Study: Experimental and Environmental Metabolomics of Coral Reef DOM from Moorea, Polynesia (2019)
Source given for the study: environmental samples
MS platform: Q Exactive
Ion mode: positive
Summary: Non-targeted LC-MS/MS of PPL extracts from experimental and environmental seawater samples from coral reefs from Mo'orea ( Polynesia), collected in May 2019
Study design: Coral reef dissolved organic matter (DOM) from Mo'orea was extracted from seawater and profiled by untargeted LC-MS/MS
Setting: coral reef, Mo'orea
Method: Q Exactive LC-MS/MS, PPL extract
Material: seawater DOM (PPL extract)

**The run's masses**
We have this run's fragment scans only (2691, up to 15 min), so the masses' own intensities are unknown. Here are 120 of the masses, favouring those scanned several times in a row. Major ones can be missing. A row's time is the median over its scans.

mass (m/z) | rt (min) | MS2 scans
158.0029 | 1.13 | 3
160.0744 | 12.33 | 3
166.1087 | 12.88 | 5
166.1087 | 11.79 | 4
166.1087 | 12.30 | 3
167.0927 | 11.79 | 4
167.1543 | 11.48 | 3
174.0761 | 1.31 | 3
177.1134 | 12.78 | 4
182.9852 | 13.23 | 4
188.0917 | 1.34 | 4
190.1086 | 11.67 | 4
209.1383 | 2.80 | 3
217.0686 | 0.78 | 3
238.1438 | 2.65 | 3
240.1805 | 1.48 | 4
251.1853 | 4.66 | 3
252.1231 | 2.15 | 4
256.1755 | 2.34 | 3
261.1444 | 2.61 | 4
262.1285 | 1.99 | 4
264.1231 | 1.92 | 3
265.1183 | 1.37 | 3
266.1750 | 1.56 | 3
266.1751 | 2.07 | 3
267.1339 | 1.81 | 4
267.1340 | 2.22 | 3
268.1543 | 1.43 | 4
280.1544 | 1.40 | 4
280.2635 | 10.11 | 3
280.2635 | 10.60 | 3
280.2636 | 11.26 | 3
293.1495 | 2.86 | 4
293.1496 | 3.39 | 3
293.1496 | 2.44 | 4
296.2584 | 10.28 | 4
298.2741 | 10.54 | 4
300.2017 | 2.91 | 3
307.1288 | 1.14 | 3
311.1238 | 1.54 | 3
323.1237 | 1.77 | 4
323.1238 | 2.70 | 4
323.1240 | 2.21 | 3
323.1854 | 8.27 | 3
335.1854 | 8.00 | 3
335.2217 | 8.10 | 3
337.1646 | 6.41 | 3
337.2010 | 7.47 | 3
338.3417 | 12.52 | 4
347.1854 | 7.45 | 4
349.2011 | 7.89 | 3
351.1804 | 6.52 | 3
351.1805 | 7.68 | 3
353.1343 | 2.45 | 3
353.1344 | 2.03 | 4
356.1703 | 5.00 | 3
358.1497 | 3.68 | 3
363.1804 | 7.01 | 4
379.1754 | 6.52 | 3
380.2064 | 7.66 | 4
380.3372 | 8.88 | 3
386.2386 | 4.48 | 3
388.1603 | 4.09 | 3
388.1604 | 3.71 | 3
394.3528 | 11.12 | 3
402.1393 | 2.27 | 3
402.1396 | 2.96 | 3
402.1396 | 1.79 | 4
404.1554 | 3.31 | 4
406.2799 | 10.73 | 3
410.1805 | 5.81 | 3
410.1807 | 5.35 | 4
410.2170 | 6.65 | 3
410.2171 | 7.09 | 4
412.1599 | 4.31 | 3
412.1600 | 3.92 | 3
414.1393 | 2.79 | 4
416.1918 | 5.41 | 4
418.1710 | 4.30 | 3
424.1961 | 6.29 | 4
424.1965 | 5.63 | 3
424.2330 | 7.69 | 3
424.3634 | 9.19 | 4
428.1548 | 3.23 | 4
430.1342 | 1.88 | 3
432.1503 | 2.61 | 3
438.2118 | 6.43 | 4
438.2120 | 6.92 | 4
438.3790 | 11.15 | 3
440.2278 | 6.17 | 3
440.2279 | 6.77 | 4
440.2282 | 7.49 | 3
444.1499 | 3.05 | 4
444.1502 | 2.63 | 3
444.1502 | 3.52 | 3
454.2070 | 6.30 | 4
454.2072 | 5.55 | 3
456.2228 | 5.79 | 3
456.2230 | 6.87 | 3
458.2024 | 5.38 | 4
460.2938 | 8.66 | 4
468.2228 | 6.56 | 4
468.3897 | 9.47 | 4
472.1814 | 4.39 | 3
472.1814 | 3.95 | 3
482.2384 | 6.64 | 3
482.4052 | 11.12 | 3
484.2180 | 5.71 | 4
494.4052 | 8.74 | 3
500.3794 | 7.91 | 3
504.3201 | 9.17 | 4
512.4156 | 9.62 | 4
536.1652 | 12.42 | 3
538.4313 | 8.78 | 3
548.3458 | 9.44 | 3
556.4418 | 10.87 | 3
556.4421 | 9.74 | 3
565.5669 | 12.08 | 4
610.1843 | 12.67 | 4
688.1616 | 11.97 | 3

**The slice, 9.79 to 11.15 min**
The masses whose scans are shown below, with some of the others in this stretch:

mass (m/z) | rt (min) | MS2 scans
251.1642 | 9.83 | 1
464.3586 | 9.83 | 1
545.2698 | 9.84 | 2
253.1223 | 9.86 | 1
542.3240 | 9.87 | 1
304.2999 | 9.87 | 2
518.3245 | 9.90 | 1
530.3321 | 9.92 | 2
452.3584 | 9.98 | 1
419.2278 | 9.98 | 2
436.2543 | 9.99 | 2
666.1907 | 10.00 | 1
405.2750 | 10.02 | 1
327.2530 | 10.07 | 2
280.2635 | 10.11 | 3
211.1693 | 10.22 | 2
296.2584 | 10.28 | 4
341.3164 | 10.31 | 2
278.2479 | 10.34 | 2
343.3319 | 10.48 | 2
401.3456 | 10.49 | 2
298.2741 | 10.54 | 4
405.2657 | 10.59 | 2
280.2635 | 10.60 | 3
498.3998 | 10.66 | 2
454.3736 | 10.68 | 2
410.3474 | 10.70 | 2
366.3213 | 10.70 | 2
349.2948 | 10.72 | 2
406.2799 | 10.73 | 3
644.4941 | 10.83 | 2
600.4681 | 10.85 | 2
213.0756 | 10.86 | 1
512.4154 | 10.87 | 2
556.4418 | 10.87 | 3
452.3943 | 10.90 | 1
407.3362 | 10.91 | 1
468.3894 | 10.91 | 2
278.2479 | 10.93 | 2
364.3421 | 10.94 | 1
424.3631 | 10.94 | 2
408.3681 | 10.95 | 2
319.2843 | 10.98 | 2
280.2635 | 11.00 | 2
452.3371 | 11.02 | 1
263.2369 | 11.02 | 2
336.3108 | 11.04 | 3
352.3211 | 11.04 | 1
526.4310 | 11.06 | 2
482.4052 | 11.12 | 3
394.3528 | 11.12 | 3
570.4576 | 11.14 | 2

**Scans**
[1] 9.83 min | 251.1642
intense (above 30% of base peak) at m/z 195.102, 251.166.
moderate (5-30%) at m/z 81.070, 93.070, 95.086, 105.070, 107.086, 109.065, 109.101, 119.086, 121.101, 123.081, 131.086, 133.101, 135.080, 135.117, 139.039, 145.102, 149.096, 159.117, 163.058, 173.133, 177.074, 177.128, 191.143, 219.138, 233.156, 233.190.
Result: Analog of alpha-Cyperone (C=C(C)C1C=C2C(C)C(=O)CCC2(C)CC1); mass difference +31.9898, +O2. (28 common, 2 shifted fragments) Formula C15H22O3, [M+H]+. The link is tentative.
Peak formulas, by exact mass: m/z 81.070 C6H9+; m/z 93.070 C7H9+; m/z 95.086 C7H11+; m/z 105.070 C8H9+; m/z 107.086 C8H11+; m/z 109.065 C7H9O+; m/z 109.101 C8H13+; m/z 119.086 C9H11+; m/z 121.101 C9H13+; m/z 123.081 C8H11O+; m/z 131.086 C10H11+; m/z 133.101 C10H13+; m/z 135.080 C9H11O+; m/z 135.117 C10H15+; m/z 145.102 C11H13+; m/z 149.096 C10H13O+; m/z 159.117 C12H15+ (C3H8O3 lost); m/z 173.133 C13H17+ (C2H6O3 lost); m/z 177.128 C12H17O+ (C3H6O2 lost); m/z 191.143 C13H19O+ (C2H4O2 lost); m/z 195.102 C11H15O3+ (C4H8 lost); m/z 251.166 C15H23O3+ (precursor)

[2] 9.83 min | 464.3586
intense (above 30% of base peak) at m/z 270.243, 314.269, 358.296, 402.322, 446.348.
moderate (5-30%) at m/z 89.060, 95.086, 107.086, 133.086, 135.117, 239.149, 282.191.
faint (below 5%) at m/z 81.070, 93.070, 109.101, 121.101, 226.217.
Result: Ion C24H50NO7+, likely [M+H]+ of C24H49NO7; structure open.
Chance of each structure for C24H49NO7 [M+H]+: CCCCCCCCCCCC(=O)N(CCOCCOCCO)CCOCCOCCO (in silico), p=0.22; none of these, p=0.78
Peak formulas, by exact mass: m/z 81.070 C6H9+; m/z 93.070 C7H9+; m/z 95.086 C7H11+; m/z 107.086 C8H11+; m/z 109.101 C8H13+; m/z 121.101 C9H13+; m/z 135.117 C10H15+; m/z 226.217 C14H28NO+; m/z 239.149 C10H23O6+; m/z 270.243 C16H32NO2+; m/z 282.191 C12H28NO6+; m/z 314.269 C18H36NO3+; m/z 358.296 C20H40NO4+; m/z 402.322 C22H44NO5+ (C2H6O2 lost); m/z 446.348 C24H48NO6+ (H2O lost)

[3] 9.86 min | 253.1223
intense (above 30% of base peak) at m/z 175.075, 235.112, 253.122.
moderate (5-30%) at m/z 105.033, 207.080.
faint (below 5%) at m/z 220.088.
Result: Ion C17H17O2+, likely [M+H]+ of C17H16O2; structure open.
Peak formulas, by exact mass: m/z 105.033 C7H5O+; m/z 175.075 C11H11O2+ (C6H6 lost); m/z 207.080 C15H11O+ (C2H6O lost); m/z 235.112 C17H15O+ (H2O lost); m/z 253.122 C17H17O2+ (precursor)

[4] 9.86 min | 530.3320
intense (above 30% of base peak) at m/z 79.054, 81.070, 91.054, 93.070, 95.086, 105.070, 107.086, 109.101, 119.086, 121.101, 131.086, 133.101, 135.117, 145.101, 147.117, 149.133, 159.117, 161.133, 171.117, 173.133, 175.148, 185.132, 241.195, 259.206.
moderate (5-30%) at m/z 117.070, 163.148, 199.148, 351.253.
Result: Ion C27H48NO9+, likely [M+NH4]+ of C27H44O9; structure open.
Peak formulas, by exact mass: m/z 79.054 C6H7+; m/z 81.070 C6H9+; m/z 91.054 C7H7+; m/z 93.070 C7H9+; m/z 95.086 C7H11+; m/z 105.070 C8H9+; m/z 107.086 C8H11+; m/z 109.101 C8H13+; m/z 117.070 C9H9+; m/z 119.086 C9H11+; m/z 121.101 C9H13+; m/z 131.086 C10H11+; m/z 133.101 C10H13+; m/z 135.117 C10H15+; m/z 145.101 C11H13+; m/z 147.117 C11H15+; m/z 149.133 C11H17+; m/z 159.117 C12H15+; m/z 161.133 C12H17+; m/z 163.148 C12H19+; m/z 171.117 C13H15+; m/z 173.133 C13H17+; m/z 175.148 C13H19+; m/z 185.132 C14H17+; m/z 199.148 C15H19+; m/z 241.195 C18H25+; m/z 259.206 C18H27O+; m/z 351.253 C21H35O4+

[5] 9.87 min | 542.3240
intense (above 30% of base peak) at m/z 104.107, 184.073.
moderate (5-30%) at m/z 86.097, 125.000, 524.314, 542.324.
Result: Lipid: LPC 20:5 (C28H48NO7P, [M+H]+).
Peak formulas, by exact mass: m/z 86.097 C5H12N+; m/z 104.107 C5H14NO+; m/z 125.000 C2H6O4P+; m/z 184.073 C5H15NO4P+; m/z 524.314 C28H47NO6P+ (H2O lost); m/z 542.324 C28H49NO7P+ (precursor)

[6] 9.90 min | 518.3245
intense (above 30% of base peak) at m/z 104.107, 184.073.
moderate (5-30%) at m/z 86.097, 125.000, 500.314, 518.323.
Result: Level 3: LPC 18:3 | C26H48NO7P | [M+H]+.
Peak formulas, by exact mass: m/z 86.097 C5H12N+; m/z 104.107 C5H14NO+; m/z 125.000 C2H6O4P+; m/z 184.073 C5H15NO4P+; m/z 500.314 C26H47NO6P+ (H2O lost); m/z 518.323 C26H49NO7P+ (precursor)

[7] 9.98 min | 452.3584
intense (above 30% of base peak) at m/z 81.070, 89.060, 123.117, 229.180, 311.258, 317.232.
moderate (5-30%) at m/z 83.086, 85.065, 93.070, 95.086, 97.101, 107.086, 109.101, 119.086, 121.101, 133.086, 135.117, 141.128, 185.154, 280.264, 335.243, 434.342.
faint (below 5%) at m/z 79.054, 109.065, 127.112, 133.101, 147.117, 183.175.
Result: Tentative composition C23H50NO7+. Another ion of the same compound would help confirm this.
Peak formulas, by exact mass: m/z 79.054 C6H7+; m/z 81.070 C6H9+; m/z 83.086 C6H11+; m/z 85.065 C5H9O+; m/z 89.060 C4H9O2+; m/z 93.070 C7H9+; m/z 95.086 C7H11+; m/z 97.101 C7H13+; m/z 107.086 C8H11+; m/z 109.065 C7H9O+; m/z 109.101 C8H13+; m/z 119.086 C9H11+; m/z 121.101 C9H13+; m/z 123.117 C9H15+; m/z 127.112 C8H15O+; m/z 133.086 C6H13O3+; m/z 133.101 C10H13+; m/z 135.117 C10H15+; m/z 141.128 C9H17O+; m/z 147.117 C11H15+; m/z 183.175 C12H23O+; m/z 185.154 C11H21O2+; m/z 229.180 C13H25O3+; m/z 335.243 C17H35O6+

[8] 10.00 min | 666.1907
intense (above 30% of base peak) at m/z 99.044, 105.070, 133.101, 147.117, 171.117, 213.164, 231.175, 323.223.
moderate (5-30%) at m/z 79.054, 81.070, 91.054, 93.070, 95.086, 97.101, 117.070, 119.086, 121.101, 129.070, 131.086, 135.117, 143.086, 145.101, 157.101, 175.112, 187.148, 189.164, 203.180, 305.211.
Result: C23H40NO19S+ fits the precursor's mass; [M+H]+ of C23H39NO19S. Structure not assigned.
Peak formulas, by exact mass: m/z 79.054 C6H7+; m/z 81.070 C6H9+; m/z 91.054 C7H7+; m/z 93.070 C7H9+; m/z 95.086 C7H11+; m/z 97.101 C7H13+; m/z 99.044 C5H7O2+; m/z 105.070 C8H9+; m/z 117.070 C9H9+; m/z 119.086 C9H11+; m/z 121.101 C9H13+; m/z 129.070 C10H9+; m/z 131.086 C10H11+; m/z 133.101 C10H13+; m/z 135.117 C10H15+; m/z 143.086 C11H11+; m/z 145.101 C11H13+; m/z 147.117 C11H15+; m/z 157.101 C12H13+; m/z 171.117 C13H15+; m/z 175.112 C12H15O+; m/z 187.148 C14H19+; m/z 189.164 C14H21+; m/z 203.180 C15H23+; m/z 213.164 C16H21+; m/z 231.175 C16H23O+; m/z 305.211 C19H29O3+; m/z 323.223 C19H31O4+

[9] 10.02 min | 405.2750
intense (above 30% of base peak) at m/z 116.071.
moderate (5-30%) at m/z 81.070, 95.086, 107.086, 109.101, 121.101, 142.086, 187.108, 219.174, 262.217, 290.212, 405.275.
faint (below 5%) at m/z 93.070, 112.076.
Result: The ion is C23H37N2O4+.
Peak formulas, by exact mass: m/z 81.070 C6H9+; m/z 93.070 C7H9+; m/z 95.086 C7H11+; m/z 107.086 C8H11+; m/z 109.101 C8H13+; m/z 112.076 C6H10NO+; m/z 116.071 C5H10NO2+; m/z 121.101 C9H13+; m/z 142.086 C7H12NO2+; m/z 187.108 C8H15N2O3+; m/z 219.174 C15H23O+; m/z 262.217 C17H28NO+; m/z 290.212 C18H28NO2+; m/z 405.275 C23H37N2O4+ (precursor)

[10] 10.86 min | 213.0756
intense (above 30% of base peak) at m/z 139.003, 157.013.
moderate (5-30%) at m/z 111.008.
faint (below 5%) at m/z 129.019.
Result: Ion C10H13O5+, likely [M+H]+ of C10H12O5; structure open.
Chance of each structure for C10H12O5 [M+H]+: butyl 2-(2,5-dioxofuran-3-yl)acetate, CCCCOC(=O)CC1=CC(=O)OC1=O, p=0.08; 5-butoxycarbonylfuran-2-carboxylic acid, CCCCOC(=O)c1ccc(C(=O)O)o1, p=0.04; CC(C)COC(=O)C=C1C=C(O)C(=O)O1, p=0.04; none of these, p=0.84
Peak formulas, by exact mass: m/z 111.008 C5H3O3+; m/z 129.019 C5H5O4+ (C5H8O lost); m/z 157.013 C6H5O5+ (C4H8 lost)

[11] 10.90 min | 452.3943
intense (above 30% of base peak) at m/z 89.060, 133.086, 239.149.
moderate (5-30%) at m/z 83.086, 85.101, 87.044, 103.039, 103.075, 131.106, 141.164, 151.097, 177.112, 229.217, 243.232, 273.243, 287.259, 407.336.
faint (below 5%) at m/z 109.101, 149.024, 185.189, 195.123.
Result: Likely CCCCCCCCCCCCCCOCCOCCOCCOCCOCCO or a close isomer (C24H50O6, [M+NH4]+).
Peak formulas, by exact mass: m/z 83.086 C6H11+; m/z 85.101 C6H13+; m/z 87.044 C4H7O2+; m/z 103.039 C4H7O3+; m/z 103.075 C5H11O2+; m/z 109.101 C8H13+; m/z 131.106 C7H15O2+; m/z 141.164 C10H21+; m/z 151.097 C6H15O4+; m/z 195.123 C8H19O5+; m/z 229.217 C14H29O2+; m/z 239.149 C10H23O6+; m/z 243.232 C15H31O2+; m/z 407.336 C22H47O6+ (C2H7N lost)

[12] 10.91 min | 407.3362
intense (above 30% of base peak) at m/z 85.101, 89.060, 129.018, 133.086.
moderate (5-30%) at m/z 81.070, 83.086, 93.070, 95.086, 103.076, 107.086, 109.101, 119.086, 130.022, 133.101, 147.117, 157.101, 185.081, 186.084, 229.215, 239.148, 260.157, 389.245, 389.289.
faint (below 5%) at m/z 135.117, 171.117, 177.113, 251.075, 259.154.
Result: [M+H]+ of C22H46O6; a weak lead is Laureth-5, CCCCCCCCCCCCOCCOCCOCCOCCOCCO or something close to it.
Peak formulas, by exact mass: m/z 81.070 C6H9+; m/z 83.086 C6H11+; m/z 85.101 C6H13+; m/z 93.070 C7H9+; m/z 95.086 C7H11+; m/z 103.076 C5H11O2+; m/z 107.086 C8H11+; m/z 109.101 C8H13+; m/z 119.086 C9H11+; m/z 133.101 C10H13+; m/z 135.117 C10H15+; m/z 147.117 C11H15+; m/z 157.101 C12H13+; m/z 171.117 C13H15+; m/z 229.215 C14H29O2+; m/z 239.148 C10H23O6+

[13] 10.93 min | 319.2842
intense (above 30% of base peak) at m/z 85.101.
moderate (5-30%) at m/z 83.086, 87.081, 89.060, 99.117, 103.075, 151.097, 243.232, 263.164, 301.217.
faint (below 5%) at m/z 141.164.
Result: [M+H]+ of C18H38O4; a weak lead is Triethylene Glycol Monododecyl Ether, CCCCCCCCCCCCOCCOCCOCCO or something close to it. Likely class: Organooxygen compounds.
Peak formulas, by exact mass: m/z 83.086 C6H11+; m/z 85.101 C6H13+; m/z 87.081 C5H11O+; m/z 99.117 C7H15+; m/z 103.075 C5H11O2+; m/z 141.164 C10H21+; m/z 151.097 C6H15O4+; m/z 243.232 C15H31O2+ (C3H8O2 lost)

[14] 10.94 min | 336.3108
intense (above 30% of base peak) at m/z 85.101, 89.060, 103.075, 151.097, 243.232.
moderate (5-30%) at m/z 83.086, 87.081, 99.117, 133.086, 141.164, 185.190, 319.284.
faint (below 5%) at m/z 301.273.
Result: Appears at about the same time as scan 13, and the two masses fit one molecule, C18H38O4, as [M+H]+ there and [M+NH4]+ here. [M+NH4]+ of C18H38O4; a weak lead is Triethylene Glycol Monododecyl Ether, CCCCCCCCCCCCOCCOCCOCCO or something close to it. Likely class: Organooxygen compounds.
Peak formulas, by exact mass: m/z 83.086 C6H11+; m/z 85.101 C6H13+; m/z 87.081 C5H11O+; m/z 99.117 C7H15+; m/z 103.075 C5H11O2+; m/z 141.164 C10H21+; m/z 151.097 C6H15O4+; m/z 243.232 C15H31O2+; m/z 301.273 C18H37O3+ (H2O + NH3 lost); m/z 319.284 C18H39O4+ (NH3 lost)

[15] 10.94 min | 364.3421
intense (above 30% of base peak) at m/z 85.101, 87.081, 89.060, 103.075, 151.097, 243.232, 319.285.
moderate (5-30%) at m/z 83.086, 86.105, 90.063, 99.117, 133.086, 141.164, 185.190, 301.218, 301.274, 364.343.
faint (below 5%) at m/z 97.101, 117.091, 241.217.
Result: Tentative composition C20H46NO4+.
Peak formulas, by exact mass: m/z 83.086 C6H11+; m/z 85.101 C6H13+; m/z 87.081 C5H11O+; m/z 97.101 C7H13+; m/z 99.117 C7H15+; m/z 103.075 C5H11O2+; m/z 117.091 C6H13O2+; m/z 141.164 C10H21+; m/z 151.097 C6H15O4+; m/z 185.190 C12H25O+; m/z 301.274 C18H37O3+; m/z 319.285 C18H39O4+ (C2H7N lost); m/z 364.343 C20H46NO4+ (precursor)

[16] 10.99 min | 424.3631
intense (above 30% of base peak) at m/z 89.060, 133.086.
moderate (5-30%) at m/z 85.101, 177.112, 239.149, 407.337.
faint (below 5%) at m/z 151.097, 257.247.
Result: Appears at about the same time as scan 12, and together they fit one molecule, C22H46O6, as [M+H]+ there and [M+NH4]+ here. Likely Laureth-5, CCCCCCCCCCCCOCCOCCOCCOCCOCCO or a close isomer (C22H46O6, [M+NH4]+). Likely class: Organooxygen compounds.
Peak formulas, by exact mass: m/z 85.101 C6H13+; m/z 151.097 C6H15O4+; m/z 239.149 C10H23O6+; m/z 407.337 C22H47O6+ (NH3 lost)

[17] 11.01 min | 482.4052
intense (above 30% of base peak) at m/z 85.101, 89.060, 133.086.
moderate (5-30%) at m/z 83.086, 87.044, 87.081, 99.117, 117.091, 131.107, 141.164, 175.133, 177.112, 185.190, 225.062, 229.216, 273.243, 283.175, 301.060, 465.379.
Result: [M+NH4]+ of C25H52O7; a weak lead is CCCCCCCCCCCCCOCCOCCOCCOCCOCCOCCO or something close to it.
Peak formulas, by exact mass: m/z 83.086 C6H11+; m/z 85.101 C6H13+; m/z 87.044 C4H7O2+; m/z 87.081 C5H11O+; m/z 99.117 C7H15+; m/z 117.091 C6H13O2+; m/z 131.107 C7H15O2+; m/z 141.164 C10H21+; m/z 175.133 C9H19O3+; m/z 185.190 C12H25O+; m/z 229.216 C14H29O2+; m/z 283.175 C12H27O7+; m/z 465.379 C25H53O7+ (NH3 lost)

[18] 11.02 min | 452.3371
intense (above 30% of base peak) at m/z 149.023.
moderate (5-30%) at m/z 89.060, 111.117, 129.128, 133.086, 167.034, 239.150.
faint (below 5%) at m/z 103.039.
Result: Tentative composition C26H46NO5+.
Peak formulas, by exact mass: m/z 103.039 C4H7O3+; m/z 111.117 C8H15+; m/z 129.128 C8H17O+; m/z 149.023 C8H5O3+; m/z 167.034 C8H7O4+

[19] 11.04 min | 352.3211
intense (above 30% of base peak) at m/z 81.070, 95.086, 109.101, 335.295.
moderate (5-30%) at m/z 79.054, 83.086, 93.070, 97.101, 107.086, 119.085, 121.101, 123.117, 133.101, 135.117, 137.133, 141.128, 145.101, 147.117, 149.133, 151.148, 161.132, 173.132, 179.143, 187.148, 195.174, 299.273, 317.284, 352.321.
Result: A weak lead: FA 22:3, C22H38O2, [M+NH4]+.
Peak formulas, by exact mass: m/z 79.054 C6H7+; m/z 81.070 C6H9+; m/z 83.086 C6H11+; m/z 93.070 C7H9+; m/z 95.086 C7H11+; m/z 97.101 C7H13+; m/z 107.086 C8H11+; m/z 109.101 C8H13+; m/z 119.085 C9H11+; m/z 121.101 C9H13+; m/z 123.117 C9H15+; m/z 133.101 C10H13+; m/z 135.117 C10H15+; m/z 137.133 C10H17+; m/z 141.128 C9H17O+; m/z 145.101 C11H13+; m/z 147.117 C11H15+; m/z 149.133 C11H17+; m/z 151.148 C11H19+; m/z 161.132 C12H17+; m/z 173.132 C13H17+; m/z 179.143 C12H19O+; m/z 187.148 C14H19+; m/z 195.174 C13H23O+; m/z 299.273 C22H35+ (2 H2O + NH3 lost); m/z 317.284 C22H37O+ (H2O + NH3 lost); m/z 335.295 C22H39O2+ (NH3 lost); m/z 352.321 C22H42NO2+ (precursor)

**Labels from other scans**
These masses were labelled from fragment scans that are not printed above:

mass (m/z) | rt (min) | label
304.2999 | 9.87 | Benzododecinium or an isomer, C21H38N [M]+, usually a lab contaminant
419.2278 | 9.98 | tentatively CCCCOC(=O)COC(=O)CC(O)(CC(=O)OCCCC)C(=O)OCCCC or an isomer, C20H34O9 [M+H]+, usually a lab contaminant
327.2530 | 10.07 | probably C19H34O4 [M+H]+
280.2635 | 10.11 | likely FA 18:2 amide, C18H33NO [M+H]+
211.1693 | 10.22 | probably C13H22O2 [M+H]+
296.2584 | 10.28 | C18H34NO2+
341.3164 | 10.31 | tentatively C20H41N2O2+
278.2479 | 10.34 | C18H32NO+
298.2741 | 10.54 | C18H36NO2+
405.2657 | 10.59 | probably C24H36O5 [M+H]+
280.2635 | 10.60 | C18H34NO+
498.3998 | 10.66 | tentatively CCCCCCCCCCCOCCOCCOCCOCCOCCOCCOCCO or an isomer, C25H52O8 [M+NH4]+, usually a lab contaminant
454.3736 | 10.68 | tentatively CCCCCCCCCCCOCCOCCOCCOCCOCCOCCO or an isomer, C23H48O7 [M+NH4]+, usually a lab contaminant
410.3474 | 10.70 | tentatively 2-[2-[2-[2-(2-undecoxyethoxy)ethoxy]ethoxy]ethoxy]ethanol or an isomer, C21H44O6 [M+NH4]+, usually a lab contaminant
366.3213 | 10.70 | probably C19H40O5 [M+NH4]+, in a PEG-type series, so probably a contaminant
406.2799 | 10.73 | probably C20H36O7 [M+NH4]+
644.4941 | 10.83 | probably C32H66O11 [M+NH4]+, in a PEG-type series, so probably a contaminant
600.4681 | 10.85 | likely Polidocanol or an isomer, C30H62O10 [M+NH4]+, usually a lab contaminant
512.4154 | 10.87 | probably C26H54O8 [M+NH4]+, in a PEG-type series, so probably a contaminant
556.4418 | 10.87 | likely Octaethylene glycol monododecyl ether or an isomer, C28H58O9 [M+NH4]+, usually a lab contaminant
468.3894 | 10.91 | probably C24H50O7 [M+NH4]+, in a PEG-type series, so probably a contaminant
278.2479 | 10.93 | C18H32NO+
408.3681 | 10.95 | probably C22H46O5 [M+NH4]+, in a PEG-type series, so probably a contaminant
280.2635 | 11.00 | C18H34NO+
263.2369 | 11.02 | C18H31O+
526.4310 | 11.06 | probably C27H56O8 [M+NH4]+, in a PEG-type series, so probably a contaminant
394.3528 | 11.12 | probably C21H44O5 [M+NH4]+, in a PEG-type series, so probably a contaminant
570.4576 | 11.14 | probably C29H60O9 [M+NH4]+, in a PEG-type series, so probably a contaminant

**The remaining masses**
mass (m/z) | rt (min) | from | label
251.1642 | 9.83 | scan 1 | probably C15H22O3 [M+H]+
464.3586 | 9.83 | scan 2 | probably C24H49NO7 [M+H]+
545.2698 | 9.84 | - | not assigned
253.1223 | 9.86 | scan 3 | probably C17H16O2 [M+H]+
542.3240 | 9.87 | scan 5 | LPC 20:5, C28H48NO7P [M+H]+
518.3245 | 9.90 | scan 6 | LPC 18:3, C26H48NO7P [M+H]+
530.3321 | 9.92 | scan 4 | probably C27H44O9 [M+NH4]+
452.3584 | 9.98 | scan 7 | tentatively C23H50NO7+
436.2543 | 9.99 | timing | probably [M+NH4]+ of the molecule that gives 419.2278 (C20H34O9), usually a lab contaminant
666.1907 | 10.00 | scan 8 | probably C23H39NO19S [M+H]+
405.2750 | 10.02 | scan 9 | C23H37N2O4+
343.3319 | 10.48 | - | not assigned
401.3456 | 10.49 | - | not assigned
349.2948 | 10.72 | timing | probably [M+H]+ of the molecule that gives 366.3213 (C19H40O5), in a PEG-type series, so probably a contaminant
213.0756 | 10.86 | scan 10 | probably C10H12O5 [M+H]+
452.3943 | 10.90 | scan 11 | likely CCCCCCCCCCCCCCOCCOCCOCCOCCOCCO or an isomer, C24H50O6 [M+NH4]+, usually a lab contaminant
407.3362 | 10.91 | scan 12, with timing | probably [M+H]+ of the molecule that gives 424.3631 (likely Laureth-5 or an isomer), usually a lab contaminant
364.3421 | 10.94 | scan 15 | tentatively C20H46NO4+, in a PEG-type series, so probably a contaminant
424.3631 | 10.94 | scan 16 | likely Laureth-5 or an isomer, C22H46O6 [M+NH4]+, usually a lab contaminant
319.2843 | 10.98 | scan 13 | tentatively Triethylene Glycol Monododecyl Ether or an isomer, C18H38O4 [M+H]+, usually a lab contaminant
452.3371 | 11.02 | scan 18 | tentatively C26H46NO5+
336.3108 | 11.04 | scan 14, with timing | probably [M+NH4]+ of the molecule that gives 319.2843 (tentatively Triethylene Glycol Monododecyl Ether or an isomer), usually a lab contaminant
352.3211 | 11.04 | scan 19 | tentatively FA 22:3, C22H38O2 [M+NH4]+
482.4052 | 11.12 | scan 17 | tentatively CCCCCCCCCCCCCOCCOCCOCCOCCOCCOCCO or an isomer, C25H52O7 [M+NH4]+, usually a lab contaminant

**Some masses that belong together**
- At 9.98 min, 2 masses probably come from one molecule, tentatively CCCCOC(=O)COC(=O)CC(O)(CC(=O)OCCCC)C(=O)OCCCC or an isomer (C20H34O9), usually a lab contaminant: 419.2278 [M+H]+ and 436.2543 [M+NH4]+.
- At 10.70 min, 2 masses probably come from one molecule, C19H40O5, in a PEG-type series, so probably a contaminant: 366.3213 [M+NH4]+ and 349.2948 [M+H]+.
- At 10.94 min, 2 masses probably come from one molecule, likely Laureth-5 or an isomer (C22H46O6), usually a lab contaminant: 424.3631 [M+NH4]+ and 407.3362 [M+H]+.
- At 10.98 min, 2 masses probably come from one molecule, tentatively Triethylene Glycol Monododecyl Ether or an isomer (C18H38O4), usually a lab contaminant: 319.2843 [M+H]+ and 336.3108 [M+NH4]+.